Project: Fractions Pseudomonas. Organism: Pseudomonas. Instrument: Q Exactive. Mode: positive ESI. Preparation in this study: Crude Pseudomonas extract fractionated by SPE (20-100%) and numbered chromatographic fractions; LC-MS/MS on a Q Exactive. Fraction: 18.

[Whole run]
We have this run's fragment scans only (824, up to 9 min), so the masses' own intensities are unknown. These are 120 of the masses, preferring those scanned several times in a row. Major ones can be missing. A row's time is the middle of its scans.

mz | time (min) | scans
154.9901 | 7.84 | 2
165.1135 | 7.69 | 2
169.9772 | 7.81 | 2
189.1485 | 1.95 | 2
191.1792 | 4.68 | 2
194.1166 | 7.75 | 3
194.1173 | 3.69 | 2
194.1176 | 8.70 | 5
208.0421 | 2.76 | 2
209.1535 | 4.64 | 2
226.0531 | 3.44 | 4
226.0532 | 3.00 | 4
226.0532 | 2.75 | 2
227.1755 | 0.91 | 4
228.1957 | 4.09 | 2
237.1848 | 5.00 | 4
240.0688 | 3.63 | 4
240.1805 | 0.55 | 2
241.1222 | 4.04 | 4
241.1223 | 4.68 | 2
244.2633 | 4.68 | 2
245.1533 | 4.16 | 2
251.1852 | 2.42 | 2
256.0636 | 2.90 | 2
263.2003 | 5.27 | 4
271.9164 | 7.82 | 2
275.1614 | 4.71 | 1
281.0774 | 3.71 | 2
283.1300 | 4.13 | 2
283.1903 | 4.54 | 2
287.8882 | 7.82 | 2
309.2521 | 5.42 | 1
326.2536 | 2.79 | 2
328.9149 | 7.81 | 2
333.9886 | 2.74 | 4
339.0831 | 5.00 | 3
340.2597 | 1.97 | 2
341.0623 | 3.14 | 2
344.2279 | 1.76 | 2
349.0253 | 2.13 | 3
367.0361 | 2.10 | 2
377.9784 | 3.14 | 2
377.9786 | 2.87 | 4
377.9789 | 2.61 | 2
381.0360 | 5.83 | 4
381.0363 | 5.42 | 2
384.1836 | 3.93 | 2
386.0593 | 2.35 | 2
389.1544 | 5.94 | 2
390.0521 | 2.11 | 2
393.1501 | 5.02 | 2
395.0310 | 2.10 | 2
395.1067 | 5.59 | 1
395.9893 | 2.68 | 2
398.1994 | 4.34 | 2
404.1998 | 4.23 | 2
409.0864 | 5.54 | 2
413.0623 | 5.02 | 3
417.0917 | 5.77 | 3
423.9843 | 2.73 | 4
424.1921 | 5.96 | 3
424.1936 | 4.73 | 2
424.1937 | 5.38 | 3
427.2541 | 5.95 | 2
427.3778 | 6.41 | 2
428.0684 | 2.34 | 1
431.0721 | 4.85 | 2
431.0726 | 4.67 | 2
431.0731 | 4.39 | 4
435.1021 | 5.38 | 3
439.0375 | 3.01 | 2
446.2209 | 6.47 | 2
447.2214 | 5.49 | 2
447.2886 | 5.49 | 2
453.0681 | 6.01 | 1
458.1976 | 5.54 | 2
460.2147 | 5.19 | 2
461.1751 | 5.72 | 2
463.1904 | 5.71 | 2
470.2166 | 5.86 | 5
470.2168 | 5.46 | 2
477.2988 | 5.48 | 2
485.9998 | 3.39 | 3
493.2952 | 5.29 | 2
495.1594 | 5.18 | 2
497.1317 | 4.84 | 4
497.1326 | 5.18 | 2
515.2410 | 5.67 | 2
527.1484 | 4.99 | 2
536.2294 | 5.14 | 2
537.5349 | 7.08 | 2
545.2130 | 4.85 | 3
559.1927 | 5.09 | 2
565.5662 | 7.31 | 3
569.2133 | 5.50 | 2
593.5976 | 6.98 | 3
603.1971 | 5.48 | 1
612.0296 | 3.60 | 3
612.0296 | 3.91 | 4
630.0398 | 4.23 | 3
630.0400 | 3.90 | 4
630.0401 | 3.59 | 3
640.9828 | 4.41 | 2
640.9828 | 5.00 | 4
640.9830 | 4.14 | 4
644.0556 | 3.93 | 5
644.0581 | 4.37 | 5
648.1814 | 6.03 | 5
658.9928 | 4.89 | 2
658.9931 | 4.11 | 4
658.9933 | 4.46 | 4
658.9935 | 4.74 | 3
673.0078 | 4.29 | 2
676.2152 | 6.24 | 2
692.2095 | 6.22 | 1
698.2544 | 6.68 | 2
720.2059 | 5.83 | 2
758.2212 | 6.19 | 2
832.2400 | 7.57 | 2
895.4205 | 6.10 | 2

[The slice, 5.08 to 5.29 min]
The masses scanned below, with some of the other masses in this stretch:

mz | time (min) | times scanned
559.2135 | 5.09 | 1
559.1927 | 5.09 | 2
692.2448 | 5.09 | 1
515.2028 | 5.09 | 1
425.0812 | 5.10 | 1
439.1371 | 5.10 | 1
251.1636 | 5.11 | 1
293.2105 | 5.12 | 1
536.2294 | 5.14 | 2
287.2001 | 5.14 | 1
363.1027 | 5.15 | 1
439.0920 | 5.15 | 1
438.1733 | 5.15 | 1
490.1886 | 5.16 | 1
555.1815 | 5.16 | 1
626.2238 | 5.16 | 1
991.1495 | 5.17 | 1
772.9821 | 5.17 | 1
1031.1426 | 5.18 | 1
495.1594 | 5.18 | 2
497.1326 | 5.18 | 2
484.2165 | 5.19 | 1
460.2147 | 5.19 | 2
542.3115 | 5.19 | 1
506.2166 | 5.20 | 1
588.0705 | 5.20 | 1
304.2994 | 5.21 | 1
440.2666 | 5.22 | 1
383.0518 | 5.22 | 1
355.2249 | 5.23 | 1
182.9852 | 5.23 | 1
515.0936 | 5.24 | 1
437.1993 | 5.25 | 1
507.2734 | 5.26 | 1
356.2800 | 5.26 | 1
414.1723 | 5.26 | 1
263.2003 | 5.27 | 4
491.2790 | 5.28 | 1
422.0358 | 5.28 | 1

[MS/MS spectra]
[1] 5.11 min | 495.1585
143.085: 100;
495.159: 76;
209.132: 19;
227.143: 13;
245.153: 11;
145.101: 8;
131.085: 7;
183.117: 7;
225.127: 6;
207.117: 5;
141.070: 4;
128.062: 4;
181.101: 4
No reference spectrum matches. Ranked ion formulas (unconfirmed): C34H23O4+, score 0.53. Low-mass fragments fit 145.101 C11H13+, 143.085 C11H11+, 131.085 C10H11+.

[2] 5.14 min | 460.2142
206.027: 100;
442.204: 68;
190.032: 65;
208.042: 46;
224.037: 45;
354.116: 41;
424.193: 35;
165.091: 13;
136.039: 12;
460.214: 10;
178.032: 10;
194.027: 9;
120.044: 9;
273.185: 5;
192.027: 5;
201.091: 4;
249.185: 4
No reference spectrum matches. Formula: undetermined. Neutral losses: H2O to 442.204, 2 H2O to 424.193.

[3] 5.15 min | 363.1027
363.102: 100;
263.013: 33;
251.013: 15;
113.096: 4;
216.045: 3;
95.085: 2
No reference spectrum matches. Formula: undetermined. Low-mass fragments fit 113.096 C7H13O+, 95.085 C7H11+.

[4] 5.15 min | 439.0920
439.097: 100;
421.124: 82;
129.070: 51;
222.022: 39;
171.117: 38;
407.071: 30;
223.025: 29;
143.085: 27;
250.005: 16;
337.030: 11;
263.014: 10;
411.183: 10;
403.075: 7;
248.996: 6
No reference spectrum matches. Formula: undetermined. Low-mass fragments fit 171.117 C13H15+, 143.085 C11H11+, 129.070 C10H9+.

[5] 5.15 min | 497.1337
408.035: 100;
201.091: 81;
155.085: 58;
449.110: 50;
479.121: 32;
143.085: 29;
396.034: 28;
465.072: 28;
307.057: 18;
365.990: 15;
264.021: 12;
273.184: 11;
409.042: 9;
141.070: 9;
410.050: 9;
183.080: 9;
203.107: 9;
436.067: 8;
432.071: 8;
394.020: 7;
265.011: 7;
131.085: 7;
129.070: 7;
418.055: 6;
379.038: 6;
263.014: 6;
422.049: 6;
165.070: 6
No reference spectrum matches. Ranked ion formulas (unconfirmed): C26H22N2NaO7+, score 0.11. Low-mass fragments fit 155.085 C12H11+, 143.085 C11H11+, 141.070 C11H9+, 131.085 C10H11+, 129.070 C10H9+.

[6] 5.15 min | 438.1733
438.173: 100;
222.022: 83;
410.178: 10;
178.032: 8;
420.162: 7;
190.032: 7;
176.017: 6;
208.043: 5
The ion is C25H28NO4S+. A better scan would help confirm this. (p = 0.91)

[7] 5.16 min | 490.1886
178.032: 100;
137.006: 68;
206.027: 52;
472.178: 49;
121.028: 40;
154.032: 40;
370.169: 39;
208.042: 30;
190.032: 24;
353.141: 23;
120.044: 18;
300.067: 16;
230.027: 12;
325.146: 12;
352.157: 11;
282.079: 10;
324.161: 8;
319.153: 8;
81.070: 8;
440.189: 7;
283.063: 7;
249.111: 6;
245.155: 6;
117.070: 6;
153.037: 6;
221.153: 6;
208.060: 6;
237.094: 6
Level 4: C25H32NO7S+.

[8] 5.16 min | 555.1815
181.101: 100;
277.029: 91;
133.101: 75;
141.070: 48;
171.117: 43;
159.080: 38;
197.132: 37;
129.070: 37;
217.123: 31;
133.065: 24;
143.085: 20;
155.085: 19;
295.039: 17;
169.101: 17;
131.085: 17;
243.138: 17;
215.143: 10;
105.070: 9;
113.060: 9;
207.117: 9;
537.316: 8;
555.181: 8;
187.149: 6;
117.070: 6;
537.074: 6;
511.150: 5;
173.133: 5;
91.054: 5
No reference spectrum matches. Ranked ion formulas (unconfirmed): C36H27O6+, score 0.11. Low-mass fragments fit 171.117 C13H15+, 143.085 C11H11+, 141.070 C11H9+, 133.101 C10H13+, 129.070 C10H9+.

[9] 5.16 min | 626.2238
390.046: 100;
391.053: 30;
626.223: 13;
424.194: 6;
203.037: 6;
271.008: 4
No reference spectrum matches. Ranked ion formulas (unconfirmed): C32H36NO12+, score 0.33.

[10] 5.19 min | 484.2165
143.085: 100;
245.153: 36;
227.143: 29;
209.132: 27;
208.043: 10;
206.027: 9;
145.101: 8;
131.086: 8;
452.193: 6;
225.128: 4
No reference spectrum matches. Ranked ion formulas (unconfirmed): C24H38NO5S2+, score 0.16. Low-mass fragments fit 145.101 C11H13+, 143.085 C11H11+, 131.086 C10H11+.

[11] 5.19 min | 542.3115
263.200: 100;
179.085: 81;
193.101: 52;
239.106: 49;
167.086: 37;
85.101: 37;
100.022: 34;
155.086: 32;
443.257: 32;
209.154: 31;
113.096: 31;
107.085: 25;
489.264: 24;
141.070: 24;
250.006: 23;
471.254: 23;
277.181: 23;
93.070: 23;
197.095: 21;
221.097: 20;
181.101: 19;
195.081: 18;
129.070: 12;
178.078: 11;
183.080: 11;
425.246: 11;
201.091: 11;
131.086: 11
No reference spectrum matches. Formula: undetermined. Low-mass fragments fit 155.086 C12H11+, 141.070 C11H9+, 113.096 C7H13O+, 107.085 C8H11+, 85.101 C6H13+.

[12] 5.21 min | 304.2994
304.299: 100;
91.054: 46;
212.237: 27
Benzododecinium, CCCCCCCCCCCC[N+](C)(C)Cc1ccccc1 or a close isomer (C21H38N, [M]+). (p = 0.97)

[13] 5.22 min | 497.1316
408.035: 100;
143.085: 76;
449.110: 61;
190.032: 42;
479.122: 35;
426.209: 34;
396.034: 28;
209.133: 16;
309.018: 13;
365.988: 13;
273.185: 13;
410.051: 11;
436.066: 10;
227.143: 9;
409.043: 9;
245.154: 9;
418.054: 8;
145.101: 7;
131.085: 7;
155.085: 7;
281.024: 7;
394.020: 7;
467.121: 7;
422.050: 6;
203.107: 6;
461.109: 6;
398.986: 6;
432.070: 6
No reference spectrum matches. Ranked ion formulas (unconfirmed): C26H22N2NaO7+, score 0.65. The first would be C26H22N2O7 as [M+Na]+. Neutral losses: H2O to 479.122. Low-mass fragments fit 155.085 C12H11+, 145.101 C11H13+, 143.085 C11H11+, 131.085 C10H11+.

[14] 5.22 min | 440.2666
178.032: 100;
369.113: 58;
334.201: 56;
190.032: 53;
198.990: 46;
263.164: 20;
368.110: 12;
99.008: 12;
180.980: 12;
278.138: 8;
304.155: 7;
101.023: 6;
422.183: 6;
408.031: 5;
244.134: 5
Best ion formula, uncertain: C20H42NO7S+. A better scan would help confirm this. (p = 0.84)

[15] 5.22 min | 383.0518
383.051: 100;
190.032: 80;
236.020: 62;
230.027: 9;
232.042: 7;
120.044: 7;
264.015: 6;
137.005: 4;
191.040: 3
C19H15N2O3S2+; most likely C19H14N2O3S2 as [M+H]+. No structure assigned. (p = 0.87).
Candidates for C19H14N2O3S2 [M+H]+, with the chance of each: 8% O=C1N=C(c2ccccc2O)SC1Cc1csc(-c2ccccc2O)n1 (in silico); 3% O=C1N=C(c2ccc(O)cc2)SC1Cc1csc(-c2ccc(O)cc2)n1 (in silico); 89% none of these

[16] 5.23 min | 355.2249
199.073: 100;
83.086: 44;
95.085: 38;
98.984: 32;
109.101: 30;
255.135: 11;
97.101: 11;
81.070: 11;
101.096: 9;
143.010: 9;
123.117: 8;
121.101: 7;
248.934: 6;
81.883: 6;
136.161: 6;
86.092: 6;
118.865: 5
C16H36O6P+; most likely C16H35O6P as [M+H]+. No structure assigned. (p = 0.95). Likely class: Organic phosphoric acids and derivatives.
Candidates for C16H35O6P [M+H]+, with the chance of each: 22% CCCCOCCOP(=O)(OCCCC)OCCOCCCC (in silico); 78% none of these

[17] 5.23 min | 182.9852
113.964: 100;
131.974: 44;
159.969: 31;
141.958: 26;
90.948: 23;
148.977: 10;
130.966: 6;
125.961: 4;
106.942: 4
Reads as inorganic or metal-containing ion. (p = 0.80)

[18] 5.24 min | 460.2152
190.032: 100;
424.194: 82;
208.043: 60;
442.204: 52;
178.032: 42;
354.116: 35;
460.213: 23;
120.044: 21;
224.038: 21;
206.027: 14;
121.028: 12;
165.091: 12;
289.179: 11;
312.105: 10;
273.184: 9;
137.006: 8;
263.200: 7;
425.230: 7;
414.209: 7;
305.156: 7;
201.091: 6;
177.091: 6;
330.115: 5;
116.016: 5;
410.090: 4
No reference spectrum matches. Ranked ion formulas (unconfirmed): C25H34NO5S+, score 0.89. Neutral losses: H2O to 442.204, 2 H2O to 424.194.

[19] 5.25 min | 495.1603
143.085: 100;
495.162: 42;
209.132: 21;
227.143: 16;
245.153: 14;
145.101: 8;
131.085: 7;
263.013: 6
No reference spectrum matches. Ranked ion formulas (unconfirmed): C34H23O4+, score 0.09. Low-mass fragments fit 145.101 C11H13+, 143.085 C11H11+, 131.085 C10H11+.

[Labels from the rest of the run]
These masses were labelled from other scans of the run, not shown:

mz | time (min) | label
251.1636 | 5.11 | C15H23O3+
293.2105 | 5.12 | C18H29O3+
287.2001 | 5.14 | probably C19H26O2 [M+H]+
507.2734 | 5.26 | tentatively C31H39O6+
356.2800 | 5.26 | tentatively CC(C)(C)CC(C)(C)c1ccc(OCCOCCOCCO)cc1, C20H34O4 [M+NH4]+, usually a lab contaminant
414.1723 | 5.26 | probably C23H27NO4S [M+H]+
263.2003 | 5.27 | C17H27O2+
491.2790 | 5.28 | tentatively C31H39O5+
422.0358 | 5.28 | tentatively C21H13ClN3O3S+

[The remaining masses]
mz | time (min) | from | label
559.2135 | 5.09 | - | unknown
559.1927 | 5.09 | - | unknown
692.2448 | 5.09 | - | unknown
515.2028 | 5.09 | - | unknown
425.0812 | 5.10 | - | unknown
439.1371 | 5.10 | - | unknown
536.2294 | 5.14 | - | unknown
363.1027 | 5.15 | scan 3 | unknown
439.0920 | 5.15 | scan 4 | unknown
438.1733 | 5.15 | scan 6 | probably C25H28NO4S+
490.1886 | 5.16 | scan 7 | C25H32NO7S+
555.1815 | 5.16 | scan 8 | unknown
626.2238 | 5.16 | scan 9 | unknown
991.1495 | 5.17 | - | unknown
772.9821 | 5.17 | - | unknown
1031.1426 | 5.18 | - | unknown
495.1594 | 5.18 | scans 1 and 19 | unknown
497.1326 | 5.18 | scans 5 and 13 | unknown
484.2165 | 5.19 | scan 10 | unknown
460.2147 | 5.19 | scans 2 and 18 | unknown
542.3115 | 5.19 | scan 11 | unknown
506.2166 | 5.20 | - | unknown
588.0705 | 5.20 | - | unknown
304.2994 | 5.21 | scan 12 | Benzododecinium or an isomer, C21H38N [M]+, usually a lab contaminant
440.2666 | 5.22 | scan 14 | tentatively C20H42NO7S+
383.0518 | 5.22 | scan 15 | probably C19H14N2O3S2 [M+H]+
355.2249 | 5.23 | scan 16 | probably C16H35O6P [M+H]+
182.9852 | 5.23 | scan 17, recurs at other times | probably an inorganic or metal-containing ion (perhaps background, or a peak's tail)
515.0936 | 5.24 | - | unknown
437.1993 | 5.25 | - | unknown